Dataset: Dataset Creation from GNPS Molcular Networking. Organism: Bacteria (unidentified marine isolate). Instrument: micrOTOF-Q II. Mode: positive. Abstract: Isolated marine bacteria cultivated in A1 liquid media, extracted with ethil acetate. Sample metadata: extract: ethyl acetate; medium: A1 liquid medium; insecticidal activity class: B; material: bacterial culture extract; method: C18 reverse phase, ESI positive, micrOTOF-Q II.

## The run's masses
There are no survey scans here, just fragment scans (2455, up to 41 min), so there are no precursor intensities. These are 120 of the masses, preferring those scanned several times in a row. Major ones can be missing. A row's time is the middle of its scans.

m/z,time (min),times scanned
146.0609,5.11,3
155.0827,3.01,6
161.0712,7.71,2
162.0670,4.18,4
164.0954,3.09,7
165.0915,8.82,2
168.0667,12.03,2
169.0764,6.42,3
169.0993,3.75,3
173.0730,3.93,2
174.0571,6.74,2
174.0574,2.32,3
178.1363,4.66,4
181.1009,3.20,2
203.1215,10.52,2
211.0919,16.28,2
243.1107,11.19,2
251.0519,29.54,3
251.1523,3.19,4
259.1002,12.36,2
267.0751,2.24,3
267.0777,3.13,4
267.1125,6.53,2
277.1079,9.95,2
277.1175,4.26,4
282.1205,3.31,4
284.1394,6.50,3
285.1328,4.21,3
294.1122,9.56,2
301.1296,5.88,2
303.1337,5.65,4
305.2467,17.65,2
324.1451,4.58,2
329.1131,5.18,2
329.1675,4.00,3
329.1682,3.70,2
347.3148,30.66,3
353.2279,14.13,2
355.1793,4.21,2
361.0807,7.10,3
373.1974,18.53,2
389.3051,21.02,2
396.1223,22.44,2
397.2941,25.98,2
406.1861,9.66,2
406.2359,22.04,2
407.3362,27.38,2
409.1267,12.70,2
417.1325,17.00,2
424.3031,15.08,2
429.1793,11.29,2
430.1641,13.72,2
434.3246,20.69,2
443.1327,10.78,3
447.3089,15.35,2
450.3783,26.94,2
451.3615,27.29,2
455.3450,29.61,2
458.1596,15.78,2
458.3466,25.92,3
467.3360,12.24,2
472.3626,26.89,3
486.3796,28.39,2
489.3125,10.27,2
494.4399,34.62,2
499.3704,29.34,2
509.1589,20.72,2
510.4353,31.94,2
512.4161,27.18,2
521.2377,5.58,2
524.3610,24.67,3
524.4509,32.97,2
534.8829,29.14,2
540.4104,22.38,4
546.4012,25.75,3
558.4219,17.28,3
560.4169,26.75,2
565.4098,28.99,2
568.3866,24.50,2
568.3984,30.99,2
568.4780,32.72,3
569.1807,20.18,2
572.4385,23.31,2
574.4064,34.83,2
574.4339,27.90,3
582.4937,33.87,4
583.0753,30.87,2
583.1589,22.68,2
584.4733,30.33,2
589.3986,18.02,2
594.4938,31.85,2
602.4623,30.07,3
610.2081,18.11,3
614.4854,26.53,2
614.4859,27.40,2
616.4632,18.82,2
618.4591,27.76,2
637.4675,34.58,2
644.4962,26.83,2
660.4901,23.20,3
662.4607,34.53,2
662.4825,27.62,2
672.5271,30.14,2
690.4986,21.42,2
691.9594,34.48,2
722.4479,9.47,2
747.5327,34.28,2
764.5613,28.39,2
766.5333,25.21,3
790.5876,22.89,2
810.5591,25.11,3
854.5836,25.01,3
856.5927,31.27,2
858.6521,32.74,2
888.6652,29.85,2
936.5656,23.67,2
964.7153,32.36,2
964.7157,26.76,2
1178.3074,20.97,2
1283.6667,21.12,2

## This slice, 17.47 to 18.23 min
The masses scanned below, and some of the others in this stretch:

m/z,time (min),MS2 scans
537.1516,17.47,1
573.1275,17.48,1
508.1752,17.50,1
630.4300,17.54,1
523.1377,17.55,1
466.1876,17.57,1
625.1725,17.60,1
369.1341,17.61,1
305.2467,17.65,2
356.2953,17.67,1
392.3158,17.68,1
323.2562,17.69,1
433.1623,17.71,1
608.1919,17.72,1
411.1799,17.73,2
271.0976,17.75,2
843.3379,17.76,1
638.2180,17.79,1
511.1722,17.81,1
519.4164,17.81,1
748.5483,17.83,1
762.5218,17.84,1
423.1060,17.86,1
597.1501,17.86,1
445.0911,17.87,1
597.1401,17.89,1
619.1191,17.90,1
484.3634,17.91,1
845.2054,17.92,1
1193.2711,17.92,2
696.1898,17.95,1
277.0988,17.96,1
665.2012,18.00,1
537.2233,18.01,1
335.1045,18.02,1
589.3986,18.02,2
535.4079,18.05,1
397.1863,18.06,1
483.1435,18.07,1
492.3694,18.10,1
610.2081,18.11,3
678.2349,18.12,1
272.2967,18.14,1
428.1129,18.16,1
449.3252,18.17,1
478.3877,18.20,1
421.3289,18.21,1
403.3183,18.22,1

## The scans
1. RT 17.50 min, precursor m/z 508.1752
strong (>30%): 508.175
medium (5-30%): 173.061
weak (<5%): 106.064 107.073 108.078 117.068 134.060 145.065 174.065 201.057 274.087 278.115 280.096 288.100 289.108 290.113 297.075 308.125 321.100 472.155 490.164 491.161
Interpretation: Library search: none. Ranked ion formulas (unconfirmed): C26H31NNaO6S+, score 0.48; C23H30N3O8S+, score 0.14. Neutral losses: H2O to 490.164.

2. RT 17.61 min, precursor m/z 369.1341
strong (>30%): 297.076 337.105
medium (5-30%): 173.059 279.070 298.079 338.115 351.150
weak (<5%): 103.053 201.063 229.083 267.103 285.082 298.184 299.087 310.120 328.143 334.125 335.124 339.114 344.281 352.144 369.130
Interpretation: Best ion formula, uncertain: C21H21O6+. Confidence 0.83.
Peaks: 369.130 C21H21O6+ precursor; 337.105 C20H17O5+ (CH4O lost); 299.087 C17H15O5+ (C4H6O lost); 297.076 C17H13O5+ (C4H8O lost); 173.059 C11H9O2+

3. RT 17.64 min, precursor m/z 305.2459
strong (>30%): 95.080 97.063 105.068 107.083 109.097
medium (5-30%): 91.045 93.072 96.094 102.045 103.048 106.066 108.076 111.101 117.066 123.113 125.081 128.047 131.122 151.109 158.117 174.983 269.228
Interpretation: Best ion formula, uncertain: C20H33O2+. Much of the strong signal is not assigned to this ion.

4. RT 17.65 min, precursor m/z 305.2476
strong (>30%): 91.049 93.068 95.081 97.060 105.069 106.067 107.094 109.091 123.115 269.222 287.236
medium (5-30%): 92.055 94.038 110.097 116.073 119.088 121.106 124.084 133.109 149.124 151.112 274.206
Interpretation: Best ion formula, uncertain: C20H33O2+. Much of the strong signal is not assigned to this ion.

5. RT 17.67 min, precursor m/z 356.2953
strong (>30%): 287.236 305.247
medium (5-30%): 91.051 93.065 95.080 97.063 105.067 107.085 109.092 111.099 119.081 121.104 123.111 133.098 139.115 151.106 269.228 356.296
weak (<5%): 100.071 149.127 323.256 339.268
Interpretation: Best ion formula, uncertain: C24H38NO+. Another ion of the same compound would help confirm this. Much of the strong signal is not assigned to this ion.

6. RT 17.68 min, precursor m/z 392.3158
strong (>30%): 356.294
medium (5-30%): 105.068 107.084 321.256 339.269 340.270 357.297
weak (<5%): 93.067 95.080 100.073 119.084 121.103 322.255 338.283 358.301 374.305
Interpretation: Ion C24H42NO3+, likely [M+H]+ of C24H41NO3; structure open. Confidence 0.98. Class: Steroids and steroid derivatives.
Possible structures for C24H41NO3 [M+H]+ (probability): CC(CCC(N)=O)C1CCC2C3CCC4CC(O)CCC4(C)C3CC(O)C12C (0.24); CC(CCC(N)=O)C1CCC2C3C(O)CC4CC(O)CCC4(C)C3CCC12C (0.11); CC(CCC(N)=O)C1CCC2C3CC(O)C4CC(O)CCC4(C)C3CCC12C (in silico) (0.04); none of these (0.61)
Peaks: 356.294 C24H38NO+ (2 H2O lost); 339.269 C24H35O+ (2 H2O + NH3 lost); 321.256 C24H33+; 107.084 C8H11+; 105.068 C8H9+

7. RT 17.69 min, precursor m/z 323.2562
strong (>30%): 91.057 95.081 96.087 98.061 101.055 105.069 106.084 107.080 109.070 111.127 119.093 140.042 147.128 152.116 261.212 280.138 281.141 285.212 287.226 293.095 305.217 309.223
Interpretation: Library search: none. No formula scored well. Fragments with one fitting formula: 107.080 C3H11N2O2+, 106.084 C4H12NO2+, 98.061 C5H8NO+.

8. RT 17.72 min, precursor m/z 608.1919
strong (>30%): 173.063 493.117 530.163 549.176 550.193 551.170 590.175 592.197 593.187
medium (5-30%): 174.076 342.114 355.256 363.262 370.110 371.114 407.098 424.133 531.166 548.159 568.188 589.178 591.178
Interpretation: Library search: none. No formula scored well. Neutral losses: H2O to 590.175.

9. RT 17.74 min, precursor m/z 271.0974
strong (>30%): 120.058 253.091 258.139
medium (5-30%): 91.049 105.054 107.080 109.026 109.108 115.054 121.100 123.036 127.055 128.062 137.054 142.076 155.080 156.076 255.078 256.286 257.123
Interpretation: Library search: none. No formula scored well. Fragments with one fitting formula: 115.054 C9H7+, 105.054 C4H9O3+.

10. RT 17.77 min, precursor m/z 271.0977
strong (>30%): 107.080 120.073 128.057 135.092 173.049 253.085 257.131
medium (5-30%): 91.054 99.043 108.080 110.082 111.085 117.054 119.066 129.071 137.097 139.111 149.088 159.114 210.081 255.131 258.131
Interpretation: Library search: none. No formula scored well. Neutral losses: H2O to 253.085. Fragments with one fitting formula: 137.097 C9H13O+.

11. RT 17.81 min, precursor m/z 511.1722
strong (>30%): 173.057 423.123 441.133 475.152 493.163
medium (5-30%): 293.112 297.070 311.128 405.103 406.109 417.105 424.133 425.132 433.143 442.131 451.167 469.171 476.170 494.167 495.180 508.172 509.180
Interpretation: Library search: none. No formula scored well. Neutral losses: H2O to 493.163, 2 H2O to 475.152.

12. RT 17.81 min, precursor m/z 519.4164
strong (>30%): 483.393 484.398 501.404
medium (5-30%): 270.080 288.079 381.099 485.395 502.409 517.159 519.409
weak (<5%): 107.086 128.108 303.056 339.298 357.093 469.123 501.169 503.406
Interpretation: Ion C31H55N2O4+, likely [M+H]+ of C31H54N2O4; structure open. Confidence 0.94. Class: Steroids and steroid derivatives.
Possible structures for C31H54N2O4 [M+H]+ (probability): CC(=O)NCCCCCNC(=O)CCC(C)C1CCC2C3CCC4CC(O)CCC4(C)C3CC(O)C12C (in silico) (0.16); none of these (0.84)
Peaks: 519.409 C31H55N2O4+ precursor; 501.404 C31H53N2O3+ (H2O lost); 483.393 C31H51N2O2+ (2 H2O lost); 128.108 C7H14NO+

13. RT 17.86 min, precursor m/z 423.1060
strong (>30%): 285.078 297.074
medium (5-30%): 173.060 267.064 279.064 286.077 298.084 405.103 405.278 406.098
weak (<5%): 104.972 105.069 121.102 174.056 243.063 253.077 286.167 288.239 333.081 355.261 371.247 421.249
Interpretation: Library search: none. Ranked ion formulas (unconfirmed): C18H19N2O10+, score 0.09.

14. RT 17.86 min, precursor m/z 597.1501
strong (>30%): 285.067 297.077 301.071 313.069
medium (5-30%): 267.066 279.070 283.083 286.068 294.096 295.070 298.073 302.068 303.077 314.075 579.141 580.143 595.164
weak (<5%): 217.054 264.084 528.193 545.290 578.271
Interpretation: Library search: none. Ranked ion formulas (unconfirmed): C32H25N2O10+, score 0.15.

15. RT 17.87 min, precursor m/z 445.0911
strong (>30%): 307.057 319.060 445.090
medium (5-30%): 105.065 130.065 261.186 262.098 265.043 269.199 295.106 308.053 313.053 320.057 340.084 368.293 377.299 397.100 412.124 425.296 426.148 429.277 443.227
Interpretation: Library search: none. Ranked ion formulas (unconfirmed): C17H21N2O10S+, score 0.14. Fragments with one fitting formula: 130.065 C9H8N+.

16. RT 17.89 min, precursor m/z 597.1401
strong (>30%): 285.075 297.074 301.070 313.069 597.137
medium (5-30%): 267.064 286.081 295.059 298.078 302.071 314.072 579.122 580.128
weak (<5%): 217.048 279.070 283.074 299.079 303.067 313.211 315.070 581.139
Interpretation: Ion C33H25O11+, likely [M+H]+ of C33H24O11; structure open. Confidence 0.80.
Possible structures for C33H24O11 [M+H]+ (probability): Cc1cc(=O)c2c(Cc3cc(O)c(Cc4c(O)cc(Cc5cc(=O)c6c(C)cc(O)cc6o5)oc4=O)c(=O)o3)cccc2o1 (0.15); none of these (0.85)
Peaks: 597.137 C33H25O11+ precursor; 579.122 C33H23O10+ (H2O lost); 313.069 C17H13O6+; 301.070 C16H13O6+; 297.074 C17H13O5+; 295.059 C17H11O5+; 285.075 C16H13O5+; 283.074 C20H11O2+; 267.064 C16H11O4+

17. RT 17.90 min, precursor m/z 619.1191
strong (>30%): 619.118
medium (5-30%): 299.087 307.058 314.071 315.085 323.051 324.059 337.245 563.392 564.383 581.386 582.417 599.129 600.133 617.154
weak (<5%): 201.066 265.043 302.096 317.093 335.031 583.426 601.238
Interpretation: Appears at about the same time as scan 16, and the two masses fit one molecule, C33H24O11, as [M+H]+ there and [M+Na]+ here. So this ion is probably C33H24NaO11+.

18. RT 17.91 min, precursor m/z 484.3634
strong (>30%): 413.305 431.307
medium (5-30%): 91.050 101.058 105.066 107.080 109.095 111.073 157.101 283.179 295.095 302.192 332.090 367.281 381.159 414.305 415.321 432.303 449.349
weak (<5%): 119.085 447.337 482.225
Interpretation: Ion C27H50NO6+, likely [M+NH4]+ of C27H46O6; structure open. Confidence 0.83. Class: Steroids and steroid derivatives.
Possible structures for C27H46O6 [M+NH4]+ (probability): COCCOC(=O)CCC(C)C1CCC2C3C(O)CC4CC(O)CCC4(C)C3CC(O)C12C (0.15); CC(CCC(O)C(C)C(=O)O)C1CCC2C3C(O)CC4CC(O)CCC4(C)C3CC(O)C12C (0.12); CC(CC(O)CC(C)C1CCC2C3C(O)CC4CC(O)CCC4(C)C3CC(O)C12C)C(=O)O (0.11); CC(CCCC(C)C1CCC2C3C(O)C(O)C4CC(O)CCC4(C)C3CC(O)C12C)C(=O)O (0.06); none of these (0.56)
Peaks: 413.305 C27H41O3+; 367.281 C22H39O4+; 302.192 C15H28NO5+; 157.101 C12H13+; 119.085 C9H11+; 101.058 C5H9O2+

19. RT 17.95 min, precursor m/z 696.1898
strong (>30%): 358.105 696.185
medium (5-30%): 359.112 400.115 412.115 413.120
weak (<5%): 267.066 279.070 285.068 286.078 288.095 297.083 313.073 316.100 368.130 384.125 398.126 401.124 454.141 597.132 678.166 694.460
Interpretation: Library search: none. Ranked ion formulas (unconfirmed): C34H34NO15+, score 0.13.

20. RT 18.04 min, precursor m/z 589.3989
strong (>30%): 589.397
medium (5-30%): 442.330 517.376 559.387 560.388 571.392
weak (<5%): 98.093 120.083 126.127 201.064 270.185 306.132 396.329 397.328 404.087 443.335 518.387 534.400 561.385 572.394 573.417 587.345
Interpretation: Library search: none. Ranked ion formulas (unconfirmed): C37H53N2O4+, score 0.23. Neutral losses: CH2O to 559.387. Fragments with one fitting formula: 126.127 C8H16N+.

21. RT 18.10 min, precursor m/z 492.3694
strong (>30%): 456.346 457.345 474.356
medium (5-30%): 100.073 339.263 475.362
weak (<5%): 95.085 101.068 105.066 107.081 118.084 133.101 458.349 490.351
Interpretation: Ion C29H50NO5+, likely [M+H]+ of C29H49NO5; structure open. Confidence 0.87. Class: Steroids and steroid derivatives.
Possible structures for C29H49NO5 [M+H]+ (probability): CC(CCC(=O)NCCCCC(=O)O)C1CCC2C3CC(O)C4CC(O)CCC4(C)C3CCC12C (in silico) (0.06); Val-UDCA, CC(C)C(NC(=O)CCC(C)C1CCC2C3C(O)CC4CC(O)CCC4(C)C3CCC12C)C(=O)O (0.04); none of these (0.90)
Peaks: 474.356 C29H48NO4+ (H2O lost); 456.346 C29H46NO3+ (2 H2O lost)

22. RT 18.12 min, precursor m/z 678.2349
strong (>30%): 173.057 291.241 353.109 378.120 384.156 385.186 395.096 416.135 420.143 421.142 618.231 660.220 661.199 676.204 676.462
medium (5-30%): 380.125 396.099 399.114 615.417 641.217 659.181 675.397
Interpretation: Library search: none. No formula scored well. Neutral losses: H2O to 660.220.

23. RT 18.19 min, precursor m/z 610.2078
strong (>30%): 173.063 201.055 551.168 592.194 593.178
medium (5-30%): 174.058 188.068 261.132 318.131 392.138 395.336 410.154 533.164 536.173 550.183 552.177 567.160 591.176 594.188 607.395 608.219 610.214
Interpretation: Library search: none. Ranked ion formulas (unconfirmed): C27H36N3O11S+, score 0.42. Neutral losses: NH3 to 593.178, H2O to 592.194, C2H4O2 to 550.183.

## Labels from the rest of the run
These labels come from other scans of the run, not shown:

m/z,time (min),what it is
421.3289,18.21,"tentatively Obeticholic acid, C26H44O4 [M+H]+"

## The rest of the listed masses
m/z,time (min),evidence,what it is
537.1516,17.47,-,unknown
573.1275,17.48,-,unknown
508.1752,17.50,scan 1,unknown
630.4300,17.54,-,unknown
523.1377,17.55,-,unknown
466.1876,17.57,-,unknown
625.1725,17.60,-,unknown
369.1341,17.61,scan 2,tentatively C21H21O6+
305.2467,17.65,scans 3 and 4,tentatively C20H33O2+ (the spectrum may be mixed)
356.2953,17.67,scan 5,tentatively C24H38NO+ (the spectrum may be mixed)
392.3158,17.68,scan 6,probably C24H41NO3 [M+H]+
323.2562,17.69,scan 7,unknown
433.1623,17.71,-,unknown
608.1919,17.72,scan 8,unknown
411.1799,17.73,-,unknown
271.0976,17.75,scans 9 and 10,unknown
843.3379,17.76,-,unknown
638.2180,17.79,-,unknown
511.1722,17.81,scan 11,unknown
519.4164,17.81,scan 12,probably C31H54N2O4 [M+H]+
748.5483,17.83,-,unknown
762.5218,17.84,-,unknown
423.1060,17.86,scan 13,unknown
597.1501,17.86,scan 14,unknown
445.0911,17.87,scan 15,unknown
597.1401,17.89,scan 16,probably C33H24O11 [M+H]+
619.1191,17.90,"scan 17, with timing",probably [M+Na]+ of the molecule that gives 597.1401 (C33H24O11)
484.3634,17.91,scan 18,probably C27H46O6 [M+NH4]+
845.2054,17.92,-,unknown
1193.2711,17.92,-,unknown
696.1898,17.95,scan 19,unknown
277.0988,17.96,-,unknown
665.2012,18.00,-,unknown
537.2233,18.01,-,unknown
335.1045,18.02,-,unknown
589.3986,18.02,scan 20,unknown
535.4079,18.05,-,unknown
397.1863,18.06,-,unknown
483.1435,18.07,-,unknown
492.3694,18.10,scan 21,probably C29H49NO5 [M+H]+
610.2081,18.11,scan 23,unknown
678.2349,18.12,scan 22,unknown
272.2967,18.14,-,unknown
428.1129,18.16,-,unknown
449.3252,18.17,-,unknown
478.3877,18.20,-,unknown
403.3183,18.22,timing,probably [M+H-H2O]+ of the molecule that gives 421.3289 (tentatively Obeticholic acid)

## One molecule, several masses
- At 17.89 min, 2 masses probably come from one molecule, C33H24O11: 597.1401 [M+H]+ and 619.1191 [M+Na]+.
- At 18.21 min, 2 masses probably come from one molecule, tentatively Obeticholic acid (C26H44O4): 421.3289 [M+H]+ and 403.3183 [M+H-H2O]+.